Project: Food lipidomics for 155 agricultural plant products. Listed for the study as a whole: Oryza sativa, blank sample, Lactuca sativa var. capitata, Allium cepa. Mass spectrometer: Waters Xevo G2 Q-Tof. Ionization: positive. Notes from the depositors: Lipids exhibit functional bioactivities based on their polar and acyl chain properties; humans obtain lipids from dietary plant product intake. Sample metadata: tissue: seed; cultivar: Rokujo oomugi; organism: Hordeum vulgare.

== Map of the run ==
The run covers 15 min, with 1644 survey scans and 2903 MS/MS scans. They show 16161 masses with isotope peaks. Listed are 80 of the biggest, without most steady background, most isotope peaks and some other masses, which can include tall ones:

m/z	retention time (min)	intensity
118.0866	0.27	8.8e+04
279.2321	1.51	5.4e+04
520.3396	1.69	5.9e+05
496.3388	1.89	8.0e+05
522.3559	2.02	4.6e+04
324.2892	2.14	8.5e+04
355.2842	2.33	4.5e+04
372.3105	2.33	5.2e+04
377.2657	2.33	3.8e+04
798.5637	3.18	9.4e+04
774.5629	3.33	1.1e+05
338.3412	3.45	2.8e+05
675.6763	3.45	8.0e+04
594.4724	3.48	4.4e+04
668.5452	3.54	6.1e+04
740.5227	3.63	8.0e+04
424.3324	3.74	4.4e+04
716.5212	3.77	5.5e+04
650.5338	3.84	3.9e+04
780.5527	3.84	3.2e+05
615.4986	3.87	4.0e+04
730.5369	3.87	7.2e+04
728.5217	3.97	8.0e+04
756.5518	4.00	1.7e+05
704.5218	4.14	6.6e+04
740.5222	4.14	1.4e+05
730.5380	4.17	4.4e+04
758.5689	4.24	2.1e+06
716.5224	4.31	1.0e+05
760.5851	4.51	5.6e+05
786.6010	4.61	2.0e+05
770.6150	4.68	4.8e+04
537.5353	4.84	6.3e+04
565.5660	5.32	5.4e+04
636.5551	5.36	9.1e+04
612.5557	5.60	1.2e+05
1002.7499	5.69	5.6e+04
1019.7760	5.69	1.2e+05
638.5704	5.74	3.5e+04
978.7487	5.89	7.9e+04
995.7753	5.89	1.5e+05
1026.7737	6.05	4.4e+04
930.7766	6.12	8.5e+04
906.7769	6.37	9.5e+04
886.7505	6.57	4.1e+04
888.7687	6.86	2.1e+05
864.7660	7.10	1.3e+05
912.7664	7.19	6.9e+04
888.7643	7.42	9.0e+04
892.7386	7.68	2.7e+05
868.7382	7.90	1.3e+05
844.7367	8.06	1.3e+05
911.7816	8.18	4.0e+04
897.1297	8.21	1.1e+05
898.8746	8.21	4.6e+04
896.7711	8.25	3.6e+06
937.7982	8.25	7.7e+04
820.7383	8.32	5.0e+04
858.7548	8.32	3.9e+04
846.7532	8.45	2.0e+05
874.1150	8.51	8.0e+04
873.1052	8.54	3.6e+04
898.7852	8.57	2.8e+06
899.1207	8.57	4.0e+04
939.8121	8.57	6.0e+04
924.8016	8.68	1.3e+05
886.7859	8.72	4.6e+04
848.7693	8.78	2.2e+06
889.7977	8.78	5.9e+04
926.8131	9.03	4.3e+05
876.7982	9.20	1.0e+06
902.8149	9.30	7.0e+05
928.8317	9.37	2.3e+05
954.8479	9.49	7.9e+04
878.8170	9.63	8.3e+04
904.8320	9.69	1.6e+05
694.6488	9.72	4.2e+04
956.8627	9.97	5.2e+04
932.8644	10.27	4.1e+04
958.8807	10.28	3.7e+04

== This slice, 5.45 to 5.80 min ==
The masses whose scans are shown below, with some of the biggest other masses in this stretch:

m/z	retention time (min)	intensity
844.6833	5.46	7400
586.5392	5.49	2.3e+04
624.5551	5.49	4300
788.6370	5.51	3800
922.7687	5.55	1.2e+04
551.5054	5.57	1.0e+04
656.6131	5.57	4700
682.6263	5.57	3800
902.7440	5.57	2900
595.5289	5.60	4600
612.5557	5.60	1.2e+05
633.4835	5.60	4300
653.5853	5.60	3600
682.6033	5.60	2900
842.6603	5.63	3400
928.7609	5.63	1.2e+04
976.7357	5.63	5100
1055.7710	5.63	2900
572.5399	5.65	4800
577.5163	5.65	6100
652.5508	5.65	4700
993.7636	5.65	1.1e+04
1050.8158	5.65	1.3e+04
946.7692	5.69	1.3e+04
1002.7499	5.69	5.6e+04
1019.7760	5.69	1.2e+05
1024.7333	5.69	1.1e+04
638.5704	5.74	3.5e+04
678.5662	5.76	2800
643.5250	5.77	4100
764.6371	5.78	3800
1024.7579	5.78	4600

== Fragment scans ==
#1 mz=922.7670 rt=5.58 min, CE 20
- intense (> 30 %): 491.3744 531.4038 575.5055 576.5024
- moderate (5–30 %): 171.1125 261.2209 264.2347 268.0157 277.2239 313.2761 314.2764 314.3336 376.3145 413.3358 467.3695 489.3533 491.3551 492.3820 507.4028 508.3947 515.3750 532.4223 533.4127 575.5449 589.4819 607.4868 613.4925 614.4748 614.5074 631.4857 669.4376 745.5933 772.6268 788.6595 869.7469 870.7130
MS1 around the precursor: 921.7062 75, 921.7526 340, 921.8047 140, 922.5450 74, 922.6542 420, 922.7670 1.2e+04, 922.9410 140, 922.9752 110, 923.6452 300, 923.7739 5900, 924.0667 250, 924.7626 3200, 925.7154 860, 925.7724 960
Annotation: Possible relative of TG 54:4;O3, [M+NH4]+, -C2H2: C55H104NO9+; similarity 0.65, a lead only.

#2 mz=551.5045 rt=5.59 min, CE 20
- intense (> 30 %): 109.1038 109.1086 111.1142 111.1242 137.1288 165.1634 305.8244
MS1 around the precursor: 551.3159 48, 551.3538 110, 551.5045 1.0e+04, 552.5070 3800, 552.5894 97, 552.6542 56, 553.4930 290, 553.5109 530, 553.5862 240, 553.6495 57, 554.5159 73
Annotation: Best ion formula, uncertain: C35H67O4+. This scan alone may not settle the call. Some main peaks are unassigned, so the spectrum may be mixed.

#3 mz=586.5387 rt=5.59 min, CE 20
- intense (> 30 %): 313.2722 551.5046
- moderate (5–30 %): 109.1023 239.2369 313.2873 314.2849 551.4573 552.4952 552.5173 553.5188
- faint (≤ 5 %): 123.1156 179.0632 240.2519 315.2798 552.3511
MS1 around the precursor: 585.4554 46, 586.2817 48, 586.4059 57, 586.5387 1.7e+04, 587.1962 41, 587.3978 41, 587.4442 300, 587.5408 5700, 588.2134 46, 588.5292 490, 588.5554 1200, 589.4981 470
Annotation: Level 3: DG 16:0_16:0 | C35H68O5 | [M+NH4]+. Branching and the place of the chain on the backbone are not determined.
Fragment ions: 109.1023 = C8H13+ | 123.1156 = C9H15+ | 239.2369 = C16H31O+ | 313.2722 = C19H37O3+ | 313.2873 = C23H37+ | 314.2849 = C22H36N+ | 551.5046 = C35H67O4+ loss of H2O + NH3 | 552.4952 = C34H66NO4+

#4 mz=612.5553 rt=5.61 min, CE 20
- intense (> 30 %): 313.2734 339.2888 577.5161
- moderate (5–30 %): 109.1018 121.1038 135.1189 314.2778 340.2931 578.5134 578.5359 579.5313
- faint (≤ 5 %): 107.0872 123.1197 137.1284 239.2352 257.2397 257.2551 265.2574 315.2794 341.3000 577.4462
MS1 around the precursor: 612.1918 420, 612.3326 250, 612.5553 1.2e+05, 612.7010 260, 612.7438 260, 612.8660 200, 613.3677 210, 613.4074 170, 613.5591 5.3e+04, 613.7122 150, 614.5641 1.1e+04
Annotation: Ion formula C37H74NO5+; adduct and structure open. Confidence 1.00. Likely class: Glycerolipids.
Fragment ions: 109.1018 = C8H13+ | 313.2734 = C19H37O3+ | 339.2888 = C21H39O3+ | 577.5161 = C37H69O4+ loss of H2O + NH3 | 578.5134 = C36H68NO4+

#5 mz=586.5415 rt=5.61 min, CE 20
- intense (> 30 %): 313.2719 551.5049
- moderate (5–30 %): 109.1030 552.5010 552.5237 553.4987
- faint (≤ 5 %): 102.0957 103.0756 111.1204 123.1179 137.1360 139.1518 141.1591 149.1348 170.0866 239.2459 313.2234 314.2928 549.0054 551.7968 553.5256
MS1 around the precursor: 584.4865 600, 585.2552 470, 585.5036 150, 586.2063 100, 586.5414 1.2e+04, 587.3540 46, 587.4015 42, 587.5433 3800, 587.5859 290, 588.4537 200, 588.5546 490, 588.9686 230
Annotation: Lipid: DG 16:0_16:0 (C35H68O5, [M+NH4]+).
Fragment ions: 123.1179 = C9H15+ | 313.2719 = C19H37O3+ | 551.5049 = C35H67O4+ loss of H2O + NH3 | 552.5010 = C34H66NO4+

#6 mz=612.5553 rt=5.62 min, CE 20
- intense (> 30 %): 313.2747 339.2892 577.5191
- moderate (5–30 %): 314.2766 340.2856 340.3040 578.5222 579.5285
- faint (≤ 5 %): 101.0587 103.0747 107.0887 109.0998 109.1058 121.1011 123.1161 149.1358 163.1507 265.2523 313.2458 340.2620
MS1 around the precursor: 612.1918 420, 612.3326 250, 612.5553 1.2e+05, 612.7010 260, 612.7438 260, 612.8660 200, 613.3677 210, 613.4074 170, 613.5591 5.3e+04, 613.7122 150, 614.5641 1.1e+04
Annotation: Level 3: DG 16:0_18:1 | C37H70O5 | [M+NH4]+.
Fragment ions: 265.2523 = C18H33O+ | 313.2747 = C19H37O3+ | 339.2892 = C21H39O3+ | 340.2856 = C20H38NO3+ | 577.5191 = C37H69O4+ loss of H2O + NH3

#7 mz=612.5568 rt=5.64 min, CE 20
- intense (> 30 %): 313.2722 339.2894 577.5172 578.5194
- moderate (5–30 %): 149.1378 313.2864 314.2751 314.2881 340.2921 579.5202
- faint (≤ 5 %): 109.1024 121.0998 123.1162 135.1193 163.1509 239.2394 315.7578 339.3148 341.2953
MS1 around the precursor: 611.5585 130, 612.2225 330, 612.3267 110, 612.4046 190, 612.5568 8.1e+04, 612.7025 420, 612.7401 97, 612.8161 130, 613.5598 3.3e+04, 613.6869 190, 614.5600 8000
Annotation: diacylglycerol; DG 16:0_18:1; C37H70O5; [M+NH4]+.
Fragment ions: 109.1024 = C8H13+ | 313.2722 = C19H37O3+ | 313.2864 = C23H37+ | 339.2894 = C21H39O3+ | 577.5172 = C37H69O4+ loss of H2O + NH3

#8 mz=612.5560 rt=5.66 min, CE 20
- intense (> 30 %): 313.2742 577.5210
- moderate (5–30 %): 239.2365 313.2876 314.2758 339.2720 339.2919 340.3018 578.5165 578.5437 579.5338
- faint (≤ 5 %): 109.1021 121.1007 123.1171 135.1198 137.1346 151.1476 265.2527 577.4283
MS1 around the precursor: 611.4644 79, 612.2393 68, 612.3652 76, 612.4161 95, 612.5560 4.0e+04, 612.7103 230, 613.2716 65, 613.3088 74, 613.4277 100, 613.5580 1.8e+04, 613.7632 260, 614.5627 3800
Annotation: Ion formula C37H74NO5+; adduct and structure open. Confidence 1.00. Likely class: Glycerolipids.
Fragment ions: 109.1021 = C8H13+ | 121.1007 = C9H13+ | 239.2365 = C16H31O+ | 265.2527 = C18H33O+ | 313.2742 = C19H37O3+ | 313.2876 = C23H37+ | 339.2919 = C21H39O3+ | 577.5210 = C37H69O4+ loss of H2O + NH3 | 578.5165 = C36H68NO4+

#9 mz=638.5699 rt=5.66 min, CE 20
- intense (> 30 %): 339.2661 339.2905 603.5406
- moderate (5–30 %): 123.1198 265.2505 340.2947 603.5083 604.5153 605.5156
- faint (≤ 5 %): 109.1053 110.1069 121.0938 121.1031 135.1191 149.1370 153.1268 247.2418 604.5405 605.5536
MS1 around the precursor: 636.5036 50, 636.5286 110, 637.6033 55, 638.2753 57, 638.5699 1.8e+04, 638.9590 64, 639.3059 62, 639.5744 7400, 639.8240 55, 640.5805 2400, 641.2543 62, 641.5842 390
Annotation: Level 3: DG 18:1_18:1 | C39H72O5 | [M+NH4]+. Double-bond positions are not determined.
Fragment ions: 265.2505 = C18H33O+ | 339.2661 = C24H35O+ | 339.2905 = C21H39O3+

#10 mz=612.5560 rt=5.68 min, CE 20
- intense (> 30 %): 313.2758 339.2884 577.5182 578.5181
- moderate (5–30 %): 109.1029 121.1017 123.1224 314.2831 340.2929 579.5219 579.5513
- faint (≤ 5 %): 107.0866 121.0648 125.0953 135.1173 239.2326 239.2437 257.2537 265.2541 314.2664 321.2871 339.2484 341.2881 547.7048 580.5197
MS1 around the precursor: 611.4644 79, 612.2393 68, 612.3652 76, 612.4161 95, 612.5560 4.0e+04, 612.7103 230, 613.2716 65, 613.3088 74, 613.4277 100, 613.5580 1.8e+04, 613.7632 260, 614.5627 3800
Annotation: Ion formula C37H74NO5+; adduct and structure open. Confidence 1.00.
Fragment ions: 121.1017 = C9H13+ | 314.2664 = C18H36NO3+ | 314.2831 = C22H36N+ | 339.2884 = C21H39O3+ | 577.5182 = C37H69O4+ loss of H2O + NH3 | 578.5181 = C36H68NO4+

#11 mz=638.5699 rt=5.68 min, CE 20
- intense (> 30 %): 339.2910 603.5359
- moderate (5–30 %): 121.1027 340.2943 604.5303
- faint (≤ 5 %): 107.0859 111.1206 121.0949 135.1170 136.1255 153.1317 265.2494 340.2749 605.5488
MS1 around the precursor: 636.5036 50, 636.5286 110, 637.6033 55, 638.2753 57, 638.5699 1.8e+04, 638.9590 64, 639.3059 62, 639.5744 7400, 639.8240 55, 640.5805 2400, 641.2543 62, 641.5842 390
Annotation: diacylglycerol; DG 18:1_18:1; C39H72O5; [M+NH4]+.
Fragment ions: 339.2910 = C21H39O3+ | 603.5359 = C39H71O4+ loss of H2O + NH3 | 604.5303 = C38H70NO4+

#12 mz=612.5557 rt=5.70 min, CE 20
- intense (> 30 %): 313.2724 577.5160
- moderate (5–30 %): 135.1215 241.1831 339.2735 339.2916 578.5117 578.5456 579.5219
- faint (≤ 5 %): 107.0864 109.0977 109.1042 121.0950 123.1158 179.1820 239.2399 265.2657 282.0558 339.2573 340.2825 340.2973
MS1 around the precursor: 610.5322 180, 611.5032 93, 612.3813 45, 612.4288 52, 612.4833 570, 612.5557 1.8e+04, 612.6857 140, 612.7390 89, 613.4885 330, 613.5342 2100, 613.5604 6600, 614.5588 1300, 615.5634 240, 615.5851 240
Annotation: Ion formula C37H74NO5+; adduct and structure open. Confidence 1.00.
Fragment ions: 313.2724 = C19H37O3+ | 339.2916 = C21H39O3+ | 577.5160 = C37H69O4+ loss of H2O + NH3 | 578.5117 = C36H68NO4+

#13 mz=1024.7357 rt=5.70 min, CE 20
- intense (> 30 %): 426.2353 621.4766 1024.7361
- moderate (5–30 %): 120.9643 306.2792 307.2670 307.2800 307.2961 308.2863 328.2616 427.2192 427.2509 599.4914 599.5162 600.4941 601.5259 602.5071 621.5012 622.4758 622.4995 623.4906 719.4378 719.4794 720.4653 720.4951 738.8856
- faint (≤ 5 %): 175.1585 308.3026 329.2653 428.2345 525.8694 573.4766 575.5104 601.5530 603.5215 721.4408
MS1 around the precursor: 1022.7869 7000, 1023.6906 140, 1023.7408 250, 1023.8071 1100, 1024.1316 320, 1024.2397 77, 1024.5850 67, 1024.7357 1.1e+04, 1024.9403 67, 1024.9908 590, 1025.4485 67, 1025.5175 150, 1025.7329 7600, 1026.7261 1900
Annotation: Tentatively CCCCCC=CCC=CCC=CCC=CCCCCCCCCCCCC(=O)OCC(COP(=O)(O)OCCNC(=O)CCCCCCCC=CCC=CCCCCC)OC(=O)CCCCCCC or a related isomer (C59H104NO9P, [M+Na]+). Another ion of the same compound would help confirm this. Confidence 0.52.
Fragment ions: 307.2961 = C19H40NaO+ | 719.4794 = C43H69NaO5P+ | 720.4653 = C40H67NO8P+ | 1024.7361 = C59H104NNaO9P+ (precursor)

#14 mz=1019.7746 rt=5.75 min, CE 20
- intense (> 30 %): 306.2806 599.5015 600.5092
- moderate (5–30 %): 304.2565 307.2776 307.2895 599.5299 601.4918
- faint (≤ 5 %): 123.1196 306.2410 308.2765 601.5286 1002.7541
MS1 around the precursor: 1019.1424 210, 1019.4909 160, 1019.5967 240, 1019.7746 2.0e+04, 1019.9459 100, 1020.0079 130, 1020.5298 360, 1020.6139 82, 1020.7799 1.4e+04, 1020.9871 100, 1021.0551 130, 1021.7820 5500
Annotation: Appears at about the same time as scan 13, and together they fit one molecule, C59H104NO9P, as [M+Na]+ there and [M+NH4]+ here. The ion is then C59H108N2O9P+.
Fragment ions: 306.2806 = C20H36NO+ | 600.5092 = C35H71NO4P+ | 1002.7541 = C59H105NO9P+ loss of NH3

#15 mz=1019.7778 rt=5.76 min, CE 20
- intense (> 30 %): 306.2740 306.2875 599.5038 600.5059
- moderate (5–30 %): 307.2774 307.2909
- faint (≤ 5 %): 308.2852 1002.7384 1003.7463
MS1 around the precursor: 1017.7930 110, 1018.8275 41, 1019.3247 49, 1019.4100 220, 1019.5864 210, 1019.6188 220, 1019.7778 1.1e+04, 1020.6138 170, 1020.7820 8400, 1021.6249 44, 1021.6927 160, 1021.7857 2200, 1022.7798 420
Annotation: Comes out with scan 13, and together they fit one molecule, C59H104NO9P, as [M+Na]+ there and [M+NH4]+ here. So this ion is probably C59H108N2O9P+.

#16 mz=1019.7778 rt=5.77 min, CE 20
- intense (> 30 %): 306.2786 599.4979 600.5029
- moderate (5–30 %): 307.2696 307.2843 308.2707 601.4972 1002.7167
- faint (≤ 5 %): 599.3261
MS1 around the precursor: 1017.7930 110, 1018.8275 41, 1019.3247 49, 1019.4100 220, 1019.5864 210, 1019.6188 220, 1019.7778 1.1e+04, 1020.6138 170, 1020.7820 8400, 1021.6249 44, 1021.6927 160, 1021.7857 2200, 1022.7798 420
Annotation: Appears at about the same time as scan 13, and together they fit one molecule, C59H104NO9P, as [M+Na]+ there and [M+NH4]+ here. The ion is then C59H108N2O9P+.
Fragment ions: 306.2786 = C20H36NO+

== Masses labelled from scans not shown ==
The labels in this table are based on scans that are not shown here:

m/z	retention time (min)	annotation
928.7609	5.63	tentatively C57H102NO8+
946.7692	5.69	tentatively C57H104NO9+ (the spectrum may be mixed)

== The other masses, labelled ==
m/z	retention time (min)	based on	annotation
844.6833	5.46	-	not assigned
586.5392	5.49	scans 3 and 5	DG 16:0_16:0, C35H68O5 [M+NH4]+
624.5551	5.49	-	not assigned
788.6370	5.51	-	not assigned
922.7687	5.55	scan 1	not assigned
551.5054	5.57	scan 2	tentatively C35H67O4+ (the spectrum may be mixed)
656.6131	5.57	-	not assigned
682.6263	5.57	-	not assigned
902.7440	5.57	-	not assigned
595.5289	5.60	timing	probably [M+H]+ of the molecule that gives 612.5557 (DG 16:0_18:1)
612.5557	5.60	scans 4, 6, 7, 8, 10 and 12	DG 16:0_18:1, C37H70O5 [M+NH4]+
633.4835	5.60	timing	probably [M+K]+ of the molecule that gives 612.5557 (DG 16:0_18:1)
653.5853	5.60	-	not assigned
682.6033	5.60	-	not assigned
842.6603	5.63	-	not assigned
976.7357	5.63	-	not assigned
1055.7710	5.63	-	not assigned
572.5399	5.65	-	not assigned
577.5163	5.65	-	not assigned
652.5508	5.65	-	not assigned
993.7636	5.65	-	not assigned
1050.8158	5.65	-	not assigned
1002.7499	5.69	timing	probably [M+H]+ of the molecule that gives 1024.7333 (C59H104NO9P)
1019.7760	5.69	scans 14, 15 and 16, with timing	probably [M+NH4]+ of the molecule that gives 1024.7333 (C59H104NO9P)
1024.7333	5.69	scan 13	tentatively CCCCCC=CCC=CCC=CCC=CCCCCCCCCCCCC(=O)OCC(COP(=O)(O)OCCNC(=O)CCCCCCCC=CCC=CCCCCC)OC(=O)CCCCCCC or an isomer, C59H104NO9P [M+Na]+
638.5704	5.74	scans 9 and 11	DG 18:1_18:1, C39H72O5 [M+NH4]+
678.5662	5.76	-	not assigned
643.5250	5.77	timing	probably [M+Na]+ of the molecule that gives 638.5704 (DG 18:1_18:1)
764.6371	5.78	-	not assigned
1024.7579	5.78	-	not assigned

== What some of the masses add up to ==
- At 5.60 min, 3 masses probably come from one molecule, DG 16:0_18:1 (C37H70O5): 612.5557 [M+NH4]+, 595.5289 [M+H]+ and 633.4835 [M+K]+.
- At 5.69 min, 3 masses probably come from one molecule, tentatively CCCCCC=CCC=CCC=CCC=CCCCCCCCCCCCC(=O)OCC(COP(=O)(O)OCCNC(=O)CCCCCCCC=CCC=CCCCCC)OC(=O)CCCCCCC or an isomer (C59H104NO9P): 1024.7333 [M+Na]+, 1002.7499 [M+H]+ and 1019.7760 [M+NH4]+.
- At 5.74 min, 2 masses probably come from one molecule, DG 18:1_18:1 (C39H72O5): 638.5704 [M+NH4]+ and 643.5250 [M+Na]+.